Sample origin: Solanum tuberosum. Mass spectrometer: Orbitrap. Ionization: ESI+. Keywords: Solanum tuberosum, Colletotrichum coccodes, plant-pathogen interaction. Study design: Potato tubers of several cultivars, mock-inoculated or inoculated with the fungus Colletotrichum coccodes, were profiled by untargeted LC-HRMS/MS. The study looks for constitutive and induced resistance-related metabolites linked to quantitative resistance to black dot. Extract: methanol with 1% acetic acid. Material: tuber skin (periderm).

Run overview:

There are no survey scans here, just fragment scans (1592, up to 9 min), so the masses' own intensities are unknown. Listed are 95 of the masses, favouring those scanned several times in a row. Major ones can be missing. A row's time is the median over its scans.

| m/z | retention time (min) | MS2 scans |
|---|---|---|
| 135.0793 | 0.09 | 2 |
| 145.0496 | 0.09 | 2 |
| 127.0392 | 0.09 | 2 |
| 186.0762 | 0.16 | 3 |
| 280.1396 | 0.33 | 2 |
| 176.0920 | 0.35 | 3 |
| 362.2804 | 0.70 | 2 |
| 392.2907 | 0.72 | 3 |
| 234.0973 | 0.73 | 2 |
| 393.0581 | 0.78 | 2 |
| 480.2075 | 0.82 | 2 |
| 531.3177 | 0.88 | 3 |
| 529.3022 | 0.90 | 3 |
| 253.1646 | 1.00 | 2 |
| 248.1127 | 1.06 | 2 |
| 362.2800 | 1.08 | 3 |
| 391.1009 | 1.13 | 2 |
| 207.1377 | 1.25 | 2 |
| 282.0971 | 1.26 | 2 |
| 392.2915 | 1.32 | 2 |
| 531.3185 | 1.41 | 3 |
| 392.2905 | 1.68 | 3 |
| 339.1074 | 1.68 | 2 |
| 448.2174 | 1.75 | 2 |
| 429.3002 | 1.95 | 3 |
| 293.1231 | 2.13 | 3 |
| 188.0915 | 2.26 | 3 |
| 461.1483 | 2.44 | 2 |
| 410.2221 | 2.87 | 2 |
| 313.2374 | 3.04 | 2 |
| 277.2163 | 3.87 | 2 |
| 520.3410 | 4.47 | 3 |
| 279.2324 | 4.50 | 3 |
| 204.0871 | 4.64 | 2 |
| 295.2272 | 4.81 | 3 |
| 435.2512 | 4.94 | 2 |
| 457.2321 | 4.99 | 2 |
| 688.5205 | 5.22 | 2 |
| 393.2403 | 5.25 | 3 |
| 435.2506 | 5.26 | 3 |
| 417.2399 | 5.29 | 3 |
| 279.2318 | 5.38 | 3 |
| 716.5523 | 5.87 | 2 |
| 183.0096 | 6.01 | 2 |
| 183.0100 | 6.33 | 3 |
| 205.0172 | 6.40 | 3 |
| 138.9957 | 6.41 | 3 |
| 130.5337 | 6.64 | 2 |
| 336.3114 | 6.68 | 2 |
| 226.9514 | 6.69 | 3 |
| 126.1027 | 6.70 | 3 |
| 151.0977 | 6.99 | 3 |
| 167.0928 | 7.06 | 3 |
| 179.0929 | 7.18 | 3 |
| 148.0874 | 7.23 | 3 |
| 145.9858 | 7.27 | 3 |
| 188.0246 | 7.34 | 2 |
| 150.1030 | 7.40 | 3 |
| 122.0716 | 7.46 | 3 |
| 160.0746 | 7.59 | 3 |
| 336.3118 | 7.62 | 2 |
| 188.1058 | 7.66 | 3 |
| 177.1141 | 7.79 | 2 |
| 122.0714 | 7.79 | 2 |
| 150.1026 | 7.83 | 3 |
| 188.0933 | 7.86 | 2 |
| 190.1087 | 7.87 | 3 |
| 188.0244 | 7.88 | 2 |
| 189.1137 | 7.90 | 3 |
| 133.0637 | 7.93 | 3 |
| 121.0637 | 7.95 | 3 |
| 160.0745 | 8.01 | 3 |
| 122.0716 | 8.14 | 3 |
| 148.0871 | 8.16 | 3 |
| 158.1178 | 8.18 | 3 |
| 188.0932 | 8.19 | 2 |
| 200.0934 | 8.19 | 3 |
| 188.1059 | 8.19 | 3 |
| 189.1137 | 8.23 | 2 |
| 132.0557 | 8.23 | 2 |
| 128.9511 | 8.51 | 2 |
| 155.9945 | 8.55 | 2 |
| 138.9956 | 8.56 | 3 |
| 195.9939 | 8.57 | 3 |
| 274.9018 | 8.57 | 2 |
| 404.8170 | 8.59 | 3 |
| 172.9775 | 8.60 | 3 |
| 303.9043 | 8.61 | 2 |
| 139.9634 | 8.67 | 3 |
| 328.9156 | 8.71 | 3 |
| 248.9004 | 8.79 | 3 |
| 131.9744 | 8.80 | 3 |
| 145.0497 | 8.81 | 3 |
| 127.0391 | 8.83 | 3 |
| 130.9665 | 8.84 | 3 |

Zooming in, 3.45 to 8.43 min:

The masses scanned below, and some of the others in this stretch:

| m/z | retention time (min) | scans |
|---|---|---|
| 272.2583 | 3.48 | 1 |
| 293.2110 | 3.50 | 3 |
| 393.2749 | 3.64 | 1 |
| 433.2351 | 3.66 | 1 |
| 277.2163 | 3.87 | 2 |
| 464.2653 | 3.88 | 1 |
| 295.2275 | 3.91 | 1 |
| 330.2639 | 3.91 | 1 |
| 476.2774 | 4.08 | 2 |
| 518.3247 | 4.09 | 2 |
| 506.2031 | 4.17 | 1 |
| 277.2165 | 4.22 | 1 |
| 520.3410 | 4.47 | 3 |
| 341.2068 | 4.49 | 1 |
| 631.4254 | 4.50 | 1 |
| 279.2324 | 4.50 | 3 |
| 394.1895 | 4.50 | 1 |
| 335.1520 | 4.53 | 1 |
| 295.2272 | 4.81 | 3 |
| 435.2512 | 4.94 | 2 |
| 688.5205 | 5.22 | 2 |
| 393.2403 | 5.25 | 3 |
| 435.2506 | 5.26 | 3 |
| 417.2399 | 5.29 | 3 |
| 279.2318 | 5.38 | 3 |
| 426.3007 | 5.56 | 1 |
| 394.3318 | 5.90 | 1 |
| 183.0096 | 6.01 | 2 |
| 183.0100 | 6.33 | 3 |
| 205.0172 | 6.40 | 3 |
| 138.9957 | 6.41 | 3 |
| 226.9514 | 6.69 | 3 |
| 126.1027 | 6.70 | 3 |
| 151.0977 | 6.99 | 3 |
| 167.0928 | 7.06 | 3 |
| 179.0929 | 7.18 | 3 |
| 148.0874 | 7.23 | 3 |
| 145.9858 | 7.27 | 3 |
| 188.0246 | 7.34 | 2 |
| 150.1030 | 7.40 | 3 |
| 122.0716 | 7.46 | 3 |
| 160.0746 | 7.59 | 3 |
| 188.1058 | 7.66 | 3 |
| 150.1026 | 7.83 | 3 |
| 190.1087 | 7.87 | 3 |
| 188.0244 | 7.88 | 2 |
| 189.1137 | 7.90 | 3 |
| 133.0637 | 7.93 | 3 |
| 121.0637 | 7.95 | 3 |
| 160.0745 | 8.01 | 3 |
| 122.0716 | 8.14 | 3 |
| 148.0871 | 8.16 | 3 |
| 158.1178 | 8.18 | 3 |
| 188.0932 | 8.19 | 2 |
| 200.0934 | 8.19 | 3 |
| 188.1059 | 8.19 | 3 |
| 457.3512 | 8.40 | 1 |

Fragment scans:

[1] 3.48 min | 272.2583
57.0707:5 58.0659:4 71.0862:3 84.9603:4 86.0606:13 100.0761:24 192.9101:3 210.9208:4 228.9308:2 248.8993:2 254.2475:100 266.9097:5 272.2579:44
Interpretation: C16H34NO2+; most likely C16H33NO2 as [M+H]+. No structure assigned. Estimated probability 0.79.
Annotated peaks:
m/z 57.0707 C4H9+
m/z 58.0659 C3H8N+
m/z 86.0606 C4H8NO+
m/z 100.0761 C5H10NO+
m/z 254.2475 C16H32NO+ (loss of H2O)
m/z 272.2579 precursor
Chance of each structure for C16H33NO2 [M+H]+:
0.11 CCCCCCCCCCCCN1CCOC(O)C1 (in silico)
0.89 none of these

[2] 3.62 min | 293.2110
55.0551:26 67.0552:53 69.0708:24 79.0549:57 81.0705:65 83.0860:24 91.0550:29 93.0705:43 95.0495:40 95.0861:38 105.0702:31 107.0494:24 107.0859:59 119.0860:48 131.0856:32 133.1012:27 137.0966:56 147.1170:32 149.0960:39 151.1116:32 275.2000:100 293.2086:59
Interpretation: Ion formula C18H29O3+; adduct and structure open. Estimated probability 1.00. Class: Fatty Acyls.
Annotated peaks:
m/z 55.0551 C4H7+
m/z 67.0552 C5H7+
m/z 69.0708 C5H9+
m/z 79.0549 C6H7+
m/z 81.0705 C6H9+
m/z 83.0860 C6H11+
m/z 91.0550 C7H7+
m/z 93.0705 C7H9+
m/z 95.0495 C6H7O+
m/z 95.0861 C7H11+
m/z 105.0702 C8H9+
m/z 107.0494 C7H7O+
m/z 107.0859 C8H11+
m/z 119.0860 C9H11+
m/z 131.0856 C10H11+
m/z 133.1012 C10H13+
m/z 137.0966 C9H13O+
m/z 147.1170 C11H15+
m/z 149.0960 C10H13O+
m/z 151.1116 C10H15O+
m/z 275.2000 C18H27O2+ (loss of H2O)
m/z 293.2086 precursor

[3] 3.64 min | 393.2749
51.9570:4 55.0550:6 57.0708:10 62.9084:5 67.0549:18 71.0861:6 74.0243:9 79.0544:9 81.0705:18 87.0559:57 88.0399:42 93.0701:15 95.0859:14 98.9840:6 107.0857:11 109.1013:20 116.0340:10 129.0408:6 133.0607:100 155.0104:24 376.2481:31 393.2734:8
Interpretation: C22H37N2O4+; most likely C22H36N2O4 as [M+H]+. No structure assigned. Estimated probability 0.98. Class: Carboxylic acids and derivatives.
Annotated peaks:
m/z 55.0550 C4H7+
m/z 57.0708 C4H9+
m/z 67.0549 C5H7+
m/z 71.0861 C5H11+
m/z 74.0243 C2H4NO2+
m/z 79.0544 C6H7+
m/z 81.0705 C6H9+
m/z 87.0559 C3H7N2O+
m/z 88.0399 C3H6NO2+
m/z 93.0701 C7H9+
m/z 95.0859 C7H11+
m/z 107.0857 C8H11+
m/z 109.1013 C8H13+
m/z 116.0340 C4H6NO3+
m/z 133.0607 C4H9N2O3+
m/z 376.2481 C22H34NO4+ (loss of NH3)
m/z 393.2734 precursor

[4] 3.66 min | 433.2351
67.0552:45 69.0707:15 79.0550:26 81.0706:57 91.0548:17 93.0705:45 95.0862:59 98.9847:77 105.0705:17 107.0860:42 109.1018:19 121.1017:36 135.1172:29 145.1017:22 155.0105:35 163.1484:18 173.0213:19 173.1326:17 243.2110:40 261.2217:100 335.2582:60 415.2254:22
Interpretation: C21H38O7P+; most likely C21H37O7P as [M+H]+. No structure assigned. Estimated probability 0.92. Class: Glycerophospholipids.
Annotated peaks:
m/z 67.0552 C5H7+
m/z 69.0707 C5H9+
m/z 79.0550 C6H7+
m/z 81.0706 C6H9+
m/z 91.0548 C7H7+
m/z 93.0705 C7H9+
m/z 95.0862 C7H11+
m/z 98.9847 H4O4P+
m/z 105.0705 C8H9+
m/z 107.0860 C8H11+
m/z 109.1018 C8H13+
m/z 121.1017 C9H13+
m/z 135.1172 C10H15+
m/z 145.1017 C11H13+
m/z 155.0105 C3H8O5P+
m/z 163.1484 C12H19+
m/z 173.0213 C3H10O6P+
m/z 173.1326 C13H17+
m/z 243.2110 C18H27+
m/z 261.2217 C18H29O+
m/z 335.2582 C21H35O3+ (loss of H3PO4)
m/z 415.2254 C21H36O6P+ (loss of H2O)

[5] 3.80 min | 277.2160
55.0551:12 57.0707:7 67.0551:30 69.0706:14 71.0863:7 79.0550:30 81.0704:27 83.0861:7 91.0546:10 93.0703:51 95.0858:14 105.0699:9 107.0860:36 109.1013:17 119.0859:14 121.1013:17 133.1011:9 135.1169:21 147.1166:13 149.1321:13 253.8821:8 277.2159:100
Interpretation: Ion formula C18H29O2+; adduct and structure open. Estimated probability 1.00. Class: Fatty Acyls.
Annotated peaks:
m/z 55.0551 C4H7+
m/z 57.0707 C4H9+
m/z 67.0551 C5H7+
m/z 69.0706 C5H9+
m/z 71.0863 C5H11+
m/z 79.0550 C6H7+
m/z 81.0704 C6H9+
m/z 83.0861 C6H11+
m/z 91.0546 C7H7+
m/z 93.0703 C7H9+
m/z 95.0858 C7H11+
m/z 105.0699 C8H9+
m/z 107.0860 C8H11+
m/z 109.1013 C8H13+
m/z 119.0859 C9H11+
m/z 121.1013 C9H13+
m/z 133.1011 C10H13+
m/z 135.1169 C10H15+
m/z 147.1166 C11H15+
m/z 149.1321 C11H17+
m/z 277.2159 precursor

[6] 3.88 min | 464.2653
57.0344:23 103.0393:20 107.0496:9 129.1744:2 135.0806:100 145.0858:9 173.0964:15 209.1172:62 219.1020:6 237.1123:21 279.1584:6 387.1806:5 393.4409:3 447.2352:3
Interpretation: C25H38NO7+; most likely C25H34O7 as [M+NH4]+. No structure assigned. Estimated probability 0.99. Class: Benzene and substituted derivatives.
Annotated peaks:
m/z 57.0344 C3H5O+
m/z 103.0393 C4H7O3+
m/z 107.0496 C7H7O+
m/z 135.0806 C9H11O+
m/z 145.0858 C7H13O3+
m/z 173.0964 C12H13O+
m/z 209.1172 C12H17O3+
m/z 219.1020 C13H15O3+
m/z 237.1123 C13H17O4+
m/z 279.1584 C16H23O4+
m/z 387.1806 C22H27O6+

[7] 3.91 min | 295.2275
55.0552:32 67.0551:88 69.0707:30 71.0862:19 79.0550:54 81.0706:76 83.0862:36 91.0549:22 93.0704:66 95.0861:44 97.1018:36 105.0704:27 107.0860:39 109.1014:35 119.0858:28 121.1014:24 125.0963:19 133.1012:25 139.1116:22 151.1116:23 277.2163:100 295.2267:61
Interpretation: Ion formula C18H31O3+; adduct and structure open. Estimated probability 1.00.
Annotated peaks:
m/z 55.0552 C4H7+
m/z 67.0551 C5H7+
m/z 69.0707 C5H9+
m/z 71.0862 C5H11+
m/z 79.0550 C6H7+
m/z 81.0706 C6H9+
m/z 83.0862 C6H11+
m/z 91.0549 C7H7+
m/z 93.0704 C7H9+
m/z 95.0861 C7H11+
m/z 97.1018 C7H13+
m/z 105.0704 C8H9+
m/z 107.0860 C8H11+
m/z 109.1014 C8H13+
m/z 119.0858 C9H11+
m/z 121.1014 C9H13+
m/z 125.0963 C8H13O+
m/z 133.1012 C10H13+
m/z 139.1116 C9H15O+
m/z 151.1116 C10H15O+
m/z 277.2163 C18H29O2+ (loss of H2O)
m/z 295.2267 precursor

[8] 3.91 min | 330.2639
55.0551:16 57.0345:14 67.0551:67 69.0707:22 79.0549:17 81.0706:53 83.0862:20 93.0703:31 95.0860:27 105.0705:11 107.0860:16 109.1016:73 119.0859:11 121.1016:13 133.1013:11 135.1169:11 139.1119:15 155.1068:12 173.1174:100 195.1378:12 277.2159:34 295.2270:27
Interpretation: C18H36NO4+; most likely C18H32O4 as [M+NH4]+. No structure assigned. Estimated probability 0.98.
Annotated peaks:
m/z 55.0551 C4H7+
m/z 57.0345 C3H5O+
m/z 67.0551 C5H7+
m/z 69.0707 C5H9+
m/z 79.0549 C6H7+
m/z 81.0706 C6H9+
m/z 83.0862 C6H11+
m/z 93.0703 C7H9+
m/z 95.0860 C7H11+
m/z 105.0705 C8H9+
m/z 107.0860 C8H11+
m/z 109.1016 C8H13+
m/z 119.0859 C9H11+
m/z 121.1016 C9H13+
m/z 133.1013 C10H13+
m/z 135.1169 C10H15+
m/z 139.1119 C9H15O+
m/z 155.1068 C9H15O2+
m/z 173.1174 C9H17O3+
m/z 277.2159 C18H29O2+ (loss of 2 H2O + NH3)
m/z 295.2270 C18H31O3+ (loss of H2O + NH3)

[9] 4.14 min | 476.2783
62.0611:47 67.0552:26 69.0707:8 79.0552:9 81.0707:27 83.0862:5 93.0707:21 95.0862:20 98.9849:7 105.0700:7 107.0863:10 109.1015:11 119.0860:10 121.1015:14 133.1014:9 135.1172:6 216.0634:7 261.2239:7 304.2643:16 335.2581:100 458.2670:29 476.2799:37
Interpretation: Lipid: LPE 18:3 (C23H42NO7P, [M+H]+).
Annotated peaks:
m/z 62.0611 C2H8NO+
m/z 67.0552 C5H7+
m/z 69.0707 C5H9+
m/z 79.0552 C6H7+
m/z 81.0707 C6H9+
m/z 83.0862 C6H11+
m/z 93.0707 C7H9+
m/z 95.0862 C7H11+
m/z 98.9849 H4O4P+
m/z 105.0700 C8H9+
m/z 107.0863 C8H11+
m/z 109.1015 C8H13+
m/z 119.0860 C9H11+
m/z 121.1015 C9H13+
m/z 133.1014 C10H13+
m/z 135.1172 C10H15+
m/z 216.0634 C5H15NO6P+
m/z 304.2643 C20H34NO+
m/z 335.2581 C21H35O3+
m/z 458.2670 C23H41NO6P+ (loss of H2O)
m/z 476.2799 precursor

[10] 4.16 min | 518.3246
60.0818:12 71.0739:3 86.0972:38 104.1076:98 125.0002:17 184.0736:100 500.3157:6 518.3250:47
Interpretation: Lipid: LPC 18:3 (C26H48NO7P, [M+H]+). The chain is known only by its carbons and double bonds.
Annotated peaks:
m/z 60.0818 C3H10N+
m/z 86.0972 C5H12N+
m/z 104.1076 C5H14NO+
m/z 125.0002 C2H6O4P+
m/z 184.0736 C5H15NO4P+
m/z 500.3157 C26H47NO6P+ (loss of H2O)
m/z 518.3250 precursor

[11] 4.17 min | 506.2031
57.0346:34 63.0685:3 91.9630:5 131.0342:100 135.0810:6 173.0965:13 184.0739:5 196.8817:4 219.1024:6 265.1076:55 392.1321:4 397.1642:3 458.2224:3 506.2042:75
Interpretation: C25H32NO10+; most likely C25H28O10 as [M+NH4]+. No structure assigned. Estimated probability 0.95. Class: Benzene and substituted derivatives.
Annotated peaks:
m/z 57.0346 C3H5O+
m/z 131.0342 C5H7O4+
m/z 135.0810 C9H11O+
m/z 173.0965 C12H13O+
m/z 219.1024 C13H15O3+
m/z 265.1076 C14H17O5+
m/z 506.2042 precursor
Chance of each structure for C25H28O10 [M+NH4]+:
0.21 CC(C)(c1ccc(OCC(COC=O)OC=O)cc1)c1ccc(OCC(COC=O)OC=O)cc1 (in silico)
0.79 none of these

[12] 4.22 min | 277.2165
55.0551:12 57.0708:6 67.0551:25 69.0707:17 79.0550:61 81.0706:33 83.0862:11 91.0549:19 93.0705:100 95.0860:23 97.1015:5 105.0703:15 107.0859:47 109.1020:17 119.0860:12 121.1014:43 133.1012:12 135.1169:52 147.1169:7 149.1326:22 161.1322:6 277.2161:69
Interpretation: FA 18:3;O, C18H30O3, [M+H-H2O]+ (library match). The places of the oxygens and of any double bond are not determined. (fatty acid).
Annotated peaks:
m/z 55.0551 C4H7+
m/z 57.0708 C4H9+
m/z 67.0551 C5H7+
m/z 69.0707 C5H9+
m/z 79.0550 C6H7+
m/z 81.0706 C6H9+
m/z 83.0862 C6H11+
m/z 91.0549 C7H7+
m/z 93.0705 C7H9+
m/z 95.0860 C7H11+
m/z 97.1015 C7H13+
m/z 105.0703 C8H9+
m/z 107.0859 C8H11+
m/z 109.1020 C8H13+
m/z 119.0860 C9H11+
m/z 121.1014 C9H13+
m/z 133.1012 C10H13+
m/z 135.1169 C10H15+
m/z 147.1169 C11H15+
m/z 149.1326 C11H17+
m/z 161.1322 C12H17+
m/z 277.2161 precursor

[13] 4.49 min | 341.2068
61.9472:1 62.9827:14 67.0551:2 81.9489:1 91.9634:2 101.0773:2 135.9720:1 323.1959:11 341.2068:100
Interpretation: Precursor loses H2O to 323.1959. By mass alone: 67.0551 C5H7+. No confident formula. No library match.

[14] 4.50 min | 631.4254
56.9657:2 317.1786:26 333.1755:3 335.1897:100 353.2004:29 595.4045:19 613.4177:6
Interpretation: Precursor loses 2 H2O to 595.4045. Candidate ion formulas, none certain: C34H65O6P2+, score 0.79; C36H60N2O5P+, score 0.08. Top candidate: [M+H]+ of C34H64O6P2. Under C34H65O6P2+: assigned product ions: 613.4177 C34H63O5P2+, 595.4045 C34H61O4P2+, 353.2004 C16H35O4P2+, 335.1897 C16H33O3P2+. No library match.

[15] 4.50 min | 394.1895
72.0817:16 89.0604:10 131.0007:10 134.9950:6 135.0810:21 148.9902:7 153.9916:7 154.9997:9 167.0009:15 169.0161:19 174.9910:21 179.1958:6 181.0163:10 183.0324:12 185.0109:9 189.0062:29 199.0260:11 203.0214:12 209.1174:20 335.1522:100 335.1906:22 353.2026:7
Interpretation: By mass alone: 135.0810 C9H11O+, 89.0604 C4H9O2+, 72.0817 C4H10N+. Candidate ion formulas, none certain: C17H32NO7S+, score 0.20. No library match.

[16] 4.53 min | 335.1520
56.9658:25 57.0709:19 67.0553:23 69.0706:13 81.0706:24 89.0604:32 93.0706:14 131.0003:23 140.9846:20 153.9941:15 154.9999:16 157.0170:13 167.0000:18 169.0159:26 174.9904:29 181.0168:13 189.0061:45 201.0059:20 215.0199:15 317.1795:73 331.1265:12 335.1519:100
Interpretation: By mass alone: 93.0706 C7H9+, 89.0604 C4H9O2+, 81.0706 C6H9+, 69.0706 C5H9+, 67.0553 C5H7+, 57.0709 C4H9+. No confident formula. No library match.

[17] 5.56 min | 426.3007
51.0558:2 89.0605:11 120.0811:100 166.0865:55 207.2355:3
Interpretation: Likely the lipid FA 18:3 amide of phenylalanine (C27H39NO3, [M+H]+). Estimated probability 0.82.
Annotated peaks:
m/z 120.0811 C8H10N+
m/z 166.0865 C9H12NO2+

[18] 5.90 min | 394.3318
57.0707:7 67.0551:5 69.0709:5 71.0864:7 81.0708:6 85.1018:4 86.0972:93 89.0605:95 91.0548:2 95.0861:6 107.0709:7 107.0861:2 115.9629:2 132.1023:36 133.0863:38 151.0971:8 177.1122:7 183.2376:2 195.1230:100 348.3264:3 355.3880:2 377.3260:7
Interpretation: C24H44NO3+; most likely C24H43NO3 as [M+H]+. No structure assigned. Estimated probability 0.97. Class: Carboxylic acids and derivatives.
Annotated peaks:
m/z 57.0707 C4H9+
m/z 67.0551 C5H7+
m/z 69.0709 C5H9+
m/z 71.0864 C5H11+
m/z 81.0708 C6H9+
m/z 85.1018 C6H13+
m/z 86.0972 C5H12N+
m/z 95.0861 C7H11+
m/z 107.0709 C4H11O3+
m/z 132.1023 C6H14NO2+

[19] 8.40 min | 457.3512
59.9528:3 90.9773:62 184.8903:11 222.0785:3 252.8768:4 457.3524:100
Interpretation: Ion formula C24H50NaO6+; adduct and structure open. This ion alone may not settle the call.

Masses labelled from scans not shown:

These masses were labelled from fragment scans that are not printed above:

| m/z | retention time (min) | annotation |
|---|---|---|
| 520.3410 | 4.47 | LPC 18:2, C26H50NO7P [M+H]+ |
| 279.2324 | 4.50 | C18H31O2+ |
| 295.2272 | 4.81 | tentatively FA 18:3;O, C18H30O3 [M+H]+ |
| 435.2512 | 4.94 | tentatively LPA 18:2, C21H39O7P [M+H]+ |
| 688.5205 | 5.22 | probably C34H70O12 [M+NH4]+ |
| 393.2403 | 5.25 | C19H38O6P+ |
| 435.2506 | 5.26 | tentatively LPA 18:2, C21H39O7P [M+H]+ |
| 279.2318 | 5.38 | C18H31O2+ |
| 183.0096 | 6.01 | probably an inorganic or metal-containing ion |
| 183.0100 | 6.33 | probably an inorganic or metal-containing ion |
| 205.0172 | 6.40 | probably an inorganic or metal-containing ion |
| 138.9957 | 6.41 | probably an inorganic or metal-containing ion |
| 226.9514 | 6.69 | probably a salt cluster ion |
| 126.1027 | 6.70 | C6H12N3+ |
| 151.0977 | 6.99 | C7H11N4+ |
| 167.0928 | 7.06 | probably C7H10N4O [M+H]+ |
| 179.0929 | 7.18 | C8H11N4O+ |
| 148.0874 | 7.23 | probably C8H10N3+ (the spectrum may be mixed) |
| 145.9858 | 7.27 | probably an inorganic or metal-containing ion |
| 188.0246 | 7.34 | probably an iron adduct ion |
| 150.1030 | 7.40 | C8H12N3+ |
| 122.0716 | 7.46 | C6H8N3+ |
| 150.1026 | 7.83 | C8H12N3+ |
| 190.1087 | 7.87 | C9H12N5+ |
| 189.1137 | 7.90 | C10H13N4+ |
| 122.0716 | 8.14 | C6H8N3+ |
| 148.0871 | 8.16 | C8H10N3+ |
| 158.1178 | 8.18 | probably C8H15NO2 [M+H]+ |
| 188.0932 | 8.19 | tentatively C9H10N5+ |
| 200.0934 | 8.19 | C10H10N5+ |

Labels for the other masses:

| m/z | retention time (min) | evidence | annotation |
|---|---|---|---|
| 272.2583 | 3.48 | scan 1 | probably C16H33NO2 [M+H]+ |
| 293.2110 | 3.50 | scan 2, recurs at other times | C18H29O3+ (perhaps background, or a peak's tail) |
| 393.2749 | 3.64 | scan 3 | probably C22H36N2O4 [M+H]+ |
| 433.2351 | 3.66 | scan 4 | probably C21H37O7P [M+H]+ |
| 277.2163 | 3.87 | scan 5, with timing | probably [M+H-2H2O]+ of the molecule that gives 330.2639 (C18H32O4) |
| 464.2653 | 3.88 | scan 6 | probably C25H34O7 [M+NH4]+ |
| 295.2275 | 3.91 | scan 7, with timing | probably [M+H-H2O]+ of the molecule that gives 330.2639 (C18H32O4) |
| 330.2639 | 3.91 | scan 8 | probably C18H32O4 [M+NH4]+ |
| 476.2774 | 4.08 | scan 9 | LPE 18:3, C23H42NO7P [M+H]+ |
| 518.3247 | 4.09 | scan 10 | LPC 18:3, C26H48NO7P [M+H]+ |
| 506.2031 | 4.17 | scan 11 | probably C25H28O10 [M+NH4]+ |
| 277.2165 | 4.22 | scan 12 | putatively FA 18:3;O, C18H30O3 [M+H-H2O]+ |
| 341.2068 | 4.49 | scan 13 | no label |
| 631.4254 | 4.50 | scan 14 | no label |
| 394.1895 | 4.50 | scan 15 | no label |
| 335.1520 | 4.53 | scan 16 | no label |
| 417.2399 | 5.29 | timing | probably [M+H-H2O]+ of the molecule that gives 435.2506 (tentatively LPA 18:2) |
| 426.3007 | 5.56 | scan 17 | likely FA 18:3 amide of phenylalanine, C27H39NO3 [M+H]+ |
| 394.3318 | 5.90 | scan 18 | probably C24H43NO3 [M+H]+ |
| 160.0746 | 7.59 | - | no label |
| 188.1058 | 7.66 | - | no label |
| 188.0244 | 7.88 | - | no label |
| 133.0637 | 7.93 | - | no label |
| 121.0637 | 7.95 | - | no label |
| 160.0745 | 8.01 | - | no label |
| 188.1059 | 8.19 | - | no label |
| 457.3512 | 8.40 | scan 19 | probably C24H50NaO6+ |

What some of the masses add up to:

- At 3.91 min, 3 masses probably come from one molecule, C18H32O4: 330.2639 [M+NH4]+, 295.2275 [M+H-H2O]+ and 277.2163 [M+H-2H2O]+.
- At 5.26 min, 2 masses probably come from one molecule, tentatively LPA 18:2 (C21H39O7P): 435.2506 [M+H]+ and 417.2399 [M+H-H2O]+.